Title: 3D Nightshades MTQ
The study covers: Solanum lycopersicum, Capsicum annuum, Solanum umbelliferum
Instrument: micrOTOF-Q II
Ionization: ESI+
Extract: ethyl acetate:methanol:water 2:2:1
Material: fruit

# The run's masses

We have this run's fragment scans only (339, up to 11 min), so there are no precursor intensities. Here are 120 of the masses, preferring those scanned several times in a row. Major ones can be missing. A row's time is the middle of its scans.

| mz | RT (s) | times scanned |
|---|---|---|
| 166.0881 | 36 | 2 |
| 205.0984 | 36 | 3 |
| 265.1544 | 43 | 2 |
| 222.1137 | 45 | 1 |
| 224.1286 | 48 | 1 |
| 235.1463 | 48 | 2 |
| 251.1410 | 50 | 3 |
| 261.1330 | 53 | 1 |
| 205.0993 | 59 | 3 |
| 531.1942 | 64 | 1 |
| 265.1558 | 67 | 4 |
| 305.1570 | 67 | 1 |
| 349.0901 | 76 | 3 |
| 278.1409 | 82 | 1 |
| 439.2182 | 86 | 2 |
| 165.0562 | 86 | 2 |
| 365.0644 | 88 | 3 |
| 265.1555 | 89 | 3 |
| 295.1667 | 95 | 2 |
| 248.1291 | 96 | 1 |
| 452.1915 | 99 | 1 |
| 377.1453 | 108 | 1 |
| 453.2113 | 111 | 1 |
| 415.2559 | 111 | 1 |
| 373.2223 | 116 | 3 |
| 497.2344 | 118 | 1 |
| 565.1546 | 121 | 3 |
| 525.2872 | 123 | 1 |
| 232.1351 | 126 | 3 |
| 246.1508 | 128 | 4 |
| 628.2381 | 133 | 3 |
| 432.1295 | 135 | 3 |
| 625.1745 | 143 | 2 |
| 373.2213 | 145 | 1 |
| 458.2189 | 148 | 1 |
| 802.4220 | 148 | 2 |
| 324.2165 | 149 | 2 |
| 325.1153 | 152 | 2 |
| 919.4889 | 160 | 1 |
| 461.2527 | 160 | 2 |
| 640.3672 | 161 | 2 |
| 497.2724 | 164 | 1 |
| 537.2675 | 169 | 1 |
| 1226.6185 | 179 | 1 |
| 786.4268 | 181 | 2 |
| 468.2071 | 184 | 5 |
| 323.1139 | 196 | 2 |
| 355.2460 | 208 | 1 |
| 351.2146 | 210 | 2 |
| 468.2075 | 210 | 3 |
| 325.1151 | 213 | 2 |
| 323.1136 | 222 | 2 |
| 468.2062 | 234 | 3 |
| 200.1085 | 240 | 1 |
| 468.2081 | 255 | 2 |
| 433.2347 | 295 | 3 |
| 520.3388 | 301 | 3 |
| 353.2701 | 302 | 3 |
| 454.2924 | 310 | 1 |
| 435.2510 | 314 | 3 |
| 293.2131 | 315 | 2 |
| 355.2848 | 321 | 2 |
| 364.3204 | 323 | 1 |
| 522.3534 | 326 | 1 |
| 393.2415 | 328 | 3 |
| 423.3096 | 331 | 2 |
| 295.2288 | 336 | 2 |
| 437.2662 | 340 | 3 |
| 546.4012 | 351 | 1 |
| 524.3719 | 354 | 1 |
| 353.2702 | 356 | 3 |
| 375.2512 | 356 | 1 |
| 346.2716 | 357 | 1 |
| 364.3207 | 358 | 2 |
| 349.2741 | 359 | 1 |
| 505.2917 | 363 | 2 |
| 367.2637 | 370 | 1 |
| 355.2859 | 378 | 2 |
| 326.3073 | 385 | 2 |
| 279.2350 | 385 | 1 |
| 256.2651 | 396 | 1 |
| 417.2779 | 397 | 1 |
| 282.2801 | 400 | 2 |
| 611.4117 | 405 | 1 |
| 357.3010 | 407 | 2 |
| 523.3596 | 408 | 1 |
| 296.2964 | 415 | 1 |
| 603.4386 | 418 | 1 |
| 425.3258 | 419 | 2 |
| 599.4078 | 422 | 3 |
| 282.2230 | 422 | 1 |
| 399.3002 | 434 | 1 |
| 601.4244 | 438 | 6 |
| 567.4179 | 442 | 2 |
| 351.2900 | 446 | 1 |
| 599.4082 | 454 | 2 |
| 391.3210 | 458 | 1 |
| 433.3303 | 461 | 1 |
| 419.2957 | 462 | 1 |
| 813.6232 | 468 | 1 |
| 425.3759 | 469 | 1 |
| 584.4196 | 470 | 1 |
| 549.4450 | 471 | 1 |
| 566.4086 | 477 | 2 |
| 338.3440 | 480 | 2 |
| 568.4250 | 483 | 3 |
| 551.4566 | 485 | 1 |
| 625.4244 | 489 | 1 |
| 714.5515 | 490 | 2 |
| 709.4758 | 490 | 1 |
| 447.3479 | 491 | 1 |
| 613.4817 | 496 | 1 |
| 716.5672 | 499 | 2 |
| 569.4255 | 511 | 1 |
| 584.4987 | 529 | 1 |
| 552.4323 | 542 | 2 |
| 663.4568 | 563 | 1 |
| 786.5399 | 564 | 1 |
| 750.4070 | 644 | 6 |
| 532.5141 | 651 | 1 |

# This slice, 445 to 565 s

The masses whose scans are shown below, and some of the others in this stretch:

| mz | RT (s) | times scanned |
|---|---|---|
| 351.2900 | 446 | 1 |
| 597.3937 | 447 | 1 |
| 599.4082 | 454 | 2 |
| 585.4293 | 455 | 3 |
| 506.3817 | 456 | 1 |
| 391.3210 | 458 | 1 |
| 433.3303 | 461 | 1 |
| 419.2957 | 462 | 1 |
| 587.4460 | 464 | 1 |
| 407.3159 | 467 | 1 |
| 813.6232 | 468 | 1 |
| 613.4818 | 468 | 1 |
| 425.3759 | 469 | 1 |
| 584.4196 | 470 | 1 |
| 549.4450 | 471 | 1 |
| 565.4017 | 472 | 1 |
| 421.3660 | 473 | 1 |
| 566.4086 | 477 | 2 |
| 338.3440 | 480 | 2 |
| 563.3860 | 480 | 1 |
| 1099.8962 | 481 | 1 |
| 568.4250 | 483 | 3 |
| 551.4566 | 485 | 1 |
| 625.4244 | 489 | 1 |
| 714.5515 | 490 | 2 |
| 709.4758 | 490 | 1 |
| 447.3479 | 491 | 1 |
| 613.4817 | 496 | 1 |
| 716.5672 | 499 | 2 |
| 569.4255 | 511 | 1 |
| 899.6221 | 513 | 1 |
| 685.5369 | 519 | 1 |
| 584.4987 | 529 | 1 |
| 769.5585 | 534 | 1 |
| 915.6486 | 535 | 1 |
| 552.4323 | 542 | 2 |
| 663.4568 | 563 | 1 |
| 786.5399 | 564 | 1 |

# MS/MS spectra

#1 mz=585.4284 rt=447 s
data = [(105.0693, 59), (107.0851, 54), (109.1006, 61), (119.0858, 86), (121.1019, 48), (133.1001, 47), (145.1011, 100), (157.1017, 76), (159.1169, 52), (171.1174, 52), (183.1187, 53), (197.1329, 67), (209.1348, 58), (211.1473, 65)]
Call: The ion is C40H57O3+. (p = 1.00).
Annotated peaks:
211.1473 = C16H19+
209.1348 = C16H17+
197.1329 = C15H17+
183.1187 = C14H15+
171.1174 = C13H15+
159.1169 = C12H15+
157.1017 = C12H13+
145.1011 = C11H13+
133.1001 = C10H13+
121.1019 = C9H13+
119.0858 = C9H11+
109.1006 = C8H13+
107.0851 = C8H11+
105.0693 = C8H9+

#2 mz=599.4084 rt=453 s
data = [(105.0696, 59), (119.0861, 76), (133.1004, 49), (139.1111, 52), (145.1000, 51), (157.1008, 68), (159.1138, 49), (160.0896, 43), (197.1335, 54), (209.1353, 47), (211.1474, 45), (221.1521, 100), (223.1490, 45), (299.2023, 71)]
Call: Best ion formula, uncertain: C40H55O4+. (p = 0.55).
Annotated peaks:
299.2023 = C20H27O2+
223.1490 = C17H19+
221.1521 = C14H21O2+
211.1474 = C16H19+
209.1353 = C16H17+
197.1335 = C15H17+
157.1008 = C12H13+
145.1000 = C11H13+
139.1111 = C9H15O+
133.1004 = C10H13+
119.0861 = C9H11+
105.0696 = C8H9+

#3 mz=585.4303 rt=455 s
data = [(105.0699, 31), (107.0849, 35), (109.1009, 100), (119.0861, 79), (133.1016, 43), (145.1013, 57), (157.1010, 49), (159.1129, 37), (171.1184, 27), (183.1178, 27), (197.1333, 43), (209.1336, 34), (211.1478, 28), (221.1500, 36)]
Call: Likely formula C40H56O3 ([M+H]+, ion C40H57O3+). (p = 0.79). Likely class: Prenol lipids.
Annotated peaks:
211.1478 = C16H19+
209.1336 = C16H17+
197.1333 = C15H17+
183.1178 = C14H15+
171.1184 = C13H15+
157.1010 = C12H13+
145.1013 = C11H13+
133.1016 = C10H13+
119.0861 = C9H11+
109.1009 = C8H13+
107.0849 = C8H11+
105.0699 = C8H9+
Candidates for C40H56O3 [M+H]+, with the chance of each:
Antheraxanthin, CC(C=CC=C(C)C=CC1=C(C)CC(O)CC1(C)C)=CC=CC=C(C)C=CC=C(C)C=CC12OC1(C)CC(O)CC2(C)C (0.24)
capsanthin, CC(C=CC=C(C)C=CC(=O)C1(C)CC(O)CC1(C)C)=CC=CC=C(C)C=CC=C(C)C=CC1=C(C)CC(O)CC1(C)C (0.21)
CC(=O)CCCC(C)(C)C(=O)C=CC(C)=CC=CC(C)=CC=CC=C(C)C=CC=C(C)C=CC12OC1(C)CCCC2(C)C (0.04)
not listed (0.51)

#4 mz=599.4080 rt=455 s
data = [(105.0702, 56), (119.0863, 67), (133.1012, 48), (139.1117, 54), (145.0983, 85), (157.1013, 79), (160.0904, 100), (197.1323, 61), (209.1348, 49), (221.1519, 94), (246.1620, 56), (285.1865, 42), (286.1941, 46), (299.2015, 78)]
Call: Best ion formula, uncertain: C40H55O4+. (p = 0.54).
Annotated peaks:
299.2015 = C20H27O2+
285.1865 = C19H25O2+
209.1348 = C16H17+
197.1323 = C15H17+
157.1013 = C12H13+
139.1117 = C9H15O+
133.1012 = C10H13+
119.0863 = C9H11+
105.0702 = C8H9+

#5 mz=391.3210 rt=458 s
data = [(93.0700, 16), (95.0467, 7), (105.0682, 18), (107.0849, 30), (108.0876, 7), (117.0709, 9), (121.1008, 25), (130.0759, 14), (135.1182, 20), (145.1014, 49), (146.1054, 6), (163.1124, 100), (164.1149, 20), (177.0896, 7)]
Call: Best ion formula, uncertain: C25H43O3+. (p = 0.67).
Annotated peaks:
163.1124 = C11H15O+
145.1014 = C11H13+
135.1182 = C10H15+
121.1008 = C9H13+
117.0709 = C9H9+
107.0849 = C8H11+
93.0700 = C7H9+

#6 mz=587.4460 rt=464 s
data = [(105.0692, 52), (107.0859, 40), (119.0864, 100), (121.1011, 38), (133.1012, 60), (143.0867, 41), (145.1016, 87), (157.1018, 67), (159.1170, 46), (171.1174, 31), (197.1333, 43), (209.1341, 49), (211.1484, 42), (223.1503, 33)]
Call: Best ion formula, uncertain: C40H59O3+. (p = 0.80). Likely class: Prenol lipids.
Annotated peaks:
223.1503 = C17H19+
211.1484 = C16H19+
209.1341 = C16H17+
197.1333 = C15H17+
171.1174 = C13H15+
159.1170 = C12H15+
157.1018 = C12H13+
145.1016 = C11H13+
143.0867 = C11H11+
133.1012 = C10H13+
121.1011 = C9H13+
119.0864 = C9H11+
107.0859 = C8H11+
105.0692 = C8H9+
Candidates for C40H58O3 [M+H]+, with the chance of each:
CC(C=CC=C(C)C=CC1=C(C)CC(O)CC1(C)C)=CC=CC=C(C)C=CC=C(C)CCC12OC1(C)CC(O)CC2(C)C (0.07)
CC(C=CC=C(C)C=CC1=C(C)CC(O)CC1(C)C)=CC=CC=C(C)C=CC=C(CO)CCC1C(C)=CC(O)CC1(C)C (0.06)
not listed (0.87)

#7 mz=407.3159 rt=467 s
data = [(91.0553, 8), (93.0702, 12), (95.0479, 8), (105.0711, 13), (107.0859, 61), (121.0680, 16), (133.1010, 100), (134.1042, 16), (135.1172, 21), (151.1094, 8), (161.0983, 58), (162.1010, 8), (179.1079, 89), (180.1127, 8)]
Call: Likely formula C25H42O4 ([M+H]+, ion C25H43O4+). (p = 0.90).
Annotated peaks:
179.1079 = C11H15O2+
161.0983 = C11H13O+
135.1172 = C10H15+
133.1010 = C10H13+
107.0859 = C8H11+
105.0711 = C8H9+
95.0479 = C6H7O+
93.0702 = C7H9+
91.0553 = C7H7+
Candidates for C25H42O4 [M+H]+, with the chance of each:
CCCCCCCCCCCCCC(=O)OC1CC(C)(C)C2=CC(=O)OC2(C)C1 (in silico) (0.21)
not listed (0.79)

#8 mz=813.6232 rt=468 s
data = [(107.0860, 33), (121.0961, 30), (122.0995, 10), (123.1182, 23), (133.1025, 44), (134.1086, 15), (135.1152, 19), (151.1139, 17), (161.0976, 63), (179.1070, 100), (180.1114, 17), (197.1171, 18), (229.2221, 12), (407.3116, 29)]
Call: Elutes with scan 7, and the two masses fit one molecule, C25H42O4, as [M+H]+ there and [2M+H]+ here. That would make the ion C50H85O8+.
Annotated peaks:
197.1171 = C11H17O3+
179.1070 = C11H15O2+
161.0976 = C11H13O+
151.1139 = C10H15O+
133.1025 = C10H13+
123.1182 = C9H15+
107.0860 = C8H11+

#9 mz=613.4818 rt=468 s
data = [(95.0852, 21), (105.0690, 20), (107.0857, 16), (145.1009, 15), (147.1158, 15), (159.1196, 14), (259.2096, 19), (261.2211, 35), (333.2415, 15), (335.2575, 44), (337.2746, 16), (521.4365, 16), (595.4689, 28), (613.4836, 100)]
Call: Likely formula C39H64O5 ([M+H]+, ion C39H65O5+). (p = 0.95). Likely class: Glycerolipids.
Annotated peaks:
613.4836 = precursor
595.4689 = C39H63O4+ loss of H2O
521.4365 = C36H57O2+ loss of C3H8O3
337.2746 = C21H37O3+
335.2575 = C21H35O3+
333.2415 = C21H33O3+
261.2211 = C18H29O+
259.2096 = C18H27O+
147.1158 = C11H15+
145.1009 = C11H13+
107.0857 = C8H11+
105.0690 = C8H9+
95.0852 = C7H11+

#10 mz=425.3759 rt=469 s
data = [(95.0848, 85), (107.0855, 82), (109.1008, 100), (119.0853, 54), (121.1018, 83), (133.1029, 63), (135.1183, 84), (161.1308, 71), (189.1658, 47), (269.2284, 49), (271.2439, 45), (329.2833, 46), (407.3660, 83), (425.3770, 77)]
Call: The ion is C30H49O+. (p = 1.00).
Annotated peaks:
425.3770 = precursor
407.3660 = C30H47+ loss of H2O
329.2833 = C23H37O+ loss of C7H12
271.2439 = C20H31+
269.2284 = C20H29+
189.1658 = C14H21+
135.1183 = C10H15+
133.1029 = C10H13+
121.1018 = C9H13+
119.0853 = C9H11+
109.1008 = C8H13+
107.0855 = C8H11+
95.0848 = C7H11+

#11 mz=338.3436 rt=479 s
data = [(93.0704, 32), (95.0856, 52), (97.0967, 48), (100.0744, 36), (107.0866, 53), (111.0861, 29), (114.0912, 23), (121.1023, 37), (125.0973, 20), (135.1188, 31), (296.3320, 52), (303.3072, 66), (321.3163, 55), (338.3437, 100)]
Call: Tentatively the lipid FA 22:1 amide (C22H43NO, [M+H]+). (p = 0.61).
Annotated peaks:
338.3437 = precursor
321.3163 = C22H41O+ loss of NH3
303.3072 = C22H39+ loss of H2O + NH3
296.3320 = C20H42N+ loss of C2H2O
135.1188 = C10H15+
125.0973 = C8H13O+
121.1023 = C9H13+
114.0912 = C6H12NO+
107.0866 = C8H11+
100.0744 = C5H10NO+
95.0856 = C7H11+
93.0704 = C7H9+

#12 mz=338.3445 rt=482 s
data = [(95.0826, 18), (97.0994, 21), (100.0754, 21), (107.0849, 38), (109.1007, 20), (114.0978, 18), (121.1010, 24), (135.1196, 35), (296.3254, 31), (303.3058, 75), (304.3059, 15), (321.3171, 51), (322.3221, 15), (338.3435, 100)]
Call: The ion is C22H44NO+. (p = 0.91).
Annotated peaks:
338.3435 = precursor
321.3171 = C22H41O+ loss of NH3
303.3058 = C22H39+ loss of H2O + NH3
121.1010 = C9H13+
109.1007 = C8H13+
107.0849 = C8H11+
100.0754 = C5H10NO+

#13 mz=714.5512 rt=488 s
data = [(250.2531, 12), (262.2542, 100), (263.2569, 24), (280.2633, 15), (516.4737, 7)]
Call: Tentatively the lipid HexCer 34:2;O3 (C40H75NO9, [M+H]+). (p = 0.53).
Annotated peaks:
280.2633 = C18H34NO+
262.2542 = C18H32N+
250.2531 = C17H32N+

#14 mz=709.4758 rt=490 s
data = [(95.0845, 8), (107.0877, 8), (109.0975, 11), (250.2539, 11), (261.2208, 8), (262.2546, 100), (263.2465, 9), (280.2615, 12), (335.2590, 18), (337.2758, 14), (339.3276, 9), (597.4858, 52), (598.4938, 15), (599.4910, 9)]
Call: Best ion formula, uncertain: C40H70O8P+. This scan alone may not settle the call. Some main peaks are unassigned, so the spectrum may be mixed.

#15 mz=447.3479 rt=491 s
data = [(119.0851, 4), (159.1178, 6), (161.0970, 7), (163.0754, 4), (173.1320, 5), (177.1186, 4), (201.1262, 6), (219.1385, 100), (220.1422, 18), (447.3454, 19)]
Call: Best ion formula, uncertain: C28H47O4+. (p = 0.81).
Annotated peaks:
447.3454 = precursor
219.1385 = C14H19O2+
201.1262 = C14H17O+
173.1320 = C13H17+
163.0754 = C10H11O2+
161.0970 = C11H13O+
159.1178 = C12H15+
119.0851 = C9H11+

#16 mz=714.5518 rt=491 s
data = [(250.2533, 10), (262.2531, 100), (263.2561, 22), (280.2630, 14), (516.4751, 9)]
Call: Tentatively the lipid HexCer 34:2;O3 (C40H75NO9, [M+H]+). (p = 0.53).
Annotated peaks:
516.4751 = C34H62NO2+
280.2630 = C18H34NO+
262.2531 = C18H32N+
250.2533 = C17H32N+

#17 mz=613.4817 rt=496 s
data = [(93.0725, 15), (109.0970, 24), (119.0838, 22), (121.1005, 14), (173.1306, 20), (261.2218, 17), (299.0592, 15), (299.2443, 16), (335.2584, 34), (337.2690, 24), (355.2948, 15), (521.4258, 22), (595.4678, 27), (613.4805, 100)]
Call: Likely formula C39H64O5 ([M+H]+, ion C39H65O5+).

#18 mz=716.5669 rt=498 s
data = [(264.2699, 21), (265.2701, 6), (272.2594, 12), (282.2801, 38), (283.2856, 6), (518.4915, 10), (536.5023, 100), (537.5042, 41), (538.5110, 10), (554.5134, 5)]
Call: Likely formula C40H77NO9 ([M+H]+, ion C40H78NO9+). (p = 0.98).
Annotated peaks:
554.5134 = C34H68NO4+
536.5023 = C34H66NO3+
518.4915 = C34H64NO2+
282.2801 = C18H36NO+
272.2594 = C16H34NO2+
264.2699 = C18H34N+

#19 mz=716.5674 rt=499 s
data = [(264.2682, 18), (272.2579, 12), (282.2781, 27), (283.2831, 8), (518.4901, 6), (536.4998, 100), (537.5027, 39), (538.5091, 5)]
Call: Likely formula C40H77NO9 ([M+H]+, ion C40H78NO9+). (p = 0.99). Likely class: Sphingolipids.
Annotated peaks:
518.4901 = C34H64NO2+
282.2781 = C18H36NO+
272.2579 = C16H34NO2+
264.2682 = C18H34N+

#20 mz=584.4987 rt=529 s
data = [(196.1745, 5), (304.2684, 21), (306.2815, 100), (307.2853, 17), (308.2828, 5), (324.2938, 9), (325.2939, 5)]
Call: Likely formula C38H65NO3 ([M+H]+, ion C38H66NO3+). (p = 0.82). Likely class: Fatty Acyls.
Annotated peaks:
325.2939 = C24H37+
324.2938 = C20H38NO2+
306.2815 = C20H36NO+
304.2684 = C20H34NO+
Candidates for C38H65NO3 [M+H]+, with the chance of each:
CCC=CCC=CCC=CCCCCCCCC(=O)NCCOC(=O)CCCCCCCC=CCC=CCCCCC (in silico) (0.11)
not listed (0.89)

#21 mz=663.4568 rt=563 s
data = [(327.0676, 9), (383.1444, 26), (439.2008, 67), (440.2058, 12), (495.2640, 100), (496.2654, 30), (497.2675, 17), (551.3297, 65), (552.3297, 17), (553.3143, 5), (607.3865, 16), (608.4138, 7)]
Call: [M+H]+ of C42H63O4P, probably Tris(2,4-di-tert-butylphenyl)phosphate, CC(C)(C)c1ccc(OP(=O)(Oc2ccc(C(C)(C)C)cc2C(C)(C)C)Oc2ccc(C(C)(C)C)cc2C(C)(C)C)c(C(C)(C)C)c1. (p = 0.83). Likely class: Organic phosphoric acids and derivatives.
Annotated peaks:
607.3865 = C38H56O4P+ loss of C4H8
551.3297 = C34H48O4P+
495.2640 = C30H40O4P+
439.2008 = C26H32O4P+
383.1444 = C22H24O4P+
Candidates for C42H63O4P [M+H]+, with the chance of each:
Tris(2,4-di-tert-butylphenyl)phosphate, CC(C)(C)c1ccc(OP(=O)(Oc2ccc(C(C)(C)C)cc2C(C)(C)C)Oc2ccc(C(C)(C)C)cc2C(C)(C)C)c(C(C)(C)C)c1 (0.83)
not listed (0.17)

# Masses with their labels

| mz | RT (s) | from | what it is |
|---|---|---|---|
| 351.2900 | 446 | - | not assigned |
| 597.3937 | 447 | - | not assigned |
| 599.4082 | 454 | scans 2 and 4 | tentatively C40H55O4+ |
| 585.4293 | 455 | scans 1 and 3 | probably C40H56O3 [M+H]+ |
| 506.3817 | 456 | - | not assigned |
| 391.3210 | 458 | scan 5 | tentatively C25H43O3+ |
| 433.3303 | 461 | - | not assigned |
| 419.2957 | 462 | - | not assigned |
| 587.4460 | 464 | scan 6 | tentatively C40H59O3+ |
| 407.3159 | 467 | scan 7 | probably C25H42O4 [M+H]+ |
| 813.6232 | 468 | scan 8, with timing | probably [2M+H]+ of the molecule that gives 407.3159 (C25H42O4) |
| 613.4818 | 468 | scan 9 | probably C39H64O5 [M+H]+ |
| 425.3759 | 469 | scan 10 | C30H49O+ |
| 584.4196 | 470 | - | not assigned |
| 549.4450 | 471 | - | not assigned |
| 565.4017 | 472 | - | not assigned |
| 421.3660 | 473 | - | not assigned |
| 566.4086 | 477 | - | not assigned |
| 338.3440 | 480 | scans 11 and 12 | tentatively FA 22:1 amide, C22H43NO [M+H]+, usually a lab contaminant |
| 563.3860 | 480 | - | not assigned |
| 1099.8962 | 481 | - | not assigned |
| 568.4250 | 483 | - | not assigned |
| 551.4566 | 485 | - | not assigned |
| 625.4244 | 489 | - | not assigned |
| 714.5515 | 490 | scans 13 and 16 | tentatively HexCer 34:2;O3, C40H75NO9 [M+H]+ |
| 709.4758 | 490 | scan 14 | tentatively C40H70O8P+ (the spectrum may be mixed) |
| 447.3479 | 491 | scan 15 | tentatively C28H47O4+ |
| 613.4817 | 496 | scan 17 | probably C39H64O5 [M+H]+ |
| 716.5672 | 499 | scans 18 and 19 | probably C40H77NO9 [M+H]+ |
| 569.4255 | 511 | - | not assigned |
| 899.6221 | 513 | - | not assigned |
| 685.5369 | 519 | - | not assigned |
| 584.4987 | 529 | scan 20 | probably C38H65NO3 [M+H]+ |
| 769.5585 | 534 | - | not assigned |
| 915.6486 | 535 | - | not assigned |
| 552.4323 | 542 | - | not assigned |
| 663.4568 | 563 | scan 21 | likely Tris(2,4-di-tert-butylphenyl)phosphate, C42H63O4P [M+H]+, usually a lab contaminant |
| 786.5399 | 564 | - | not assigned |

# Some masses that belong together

- At 467 s, 2 masses probably come from one molecule, C25H42O4: 407.3159 [M+H]+ and 813.6232 [2M+H]+.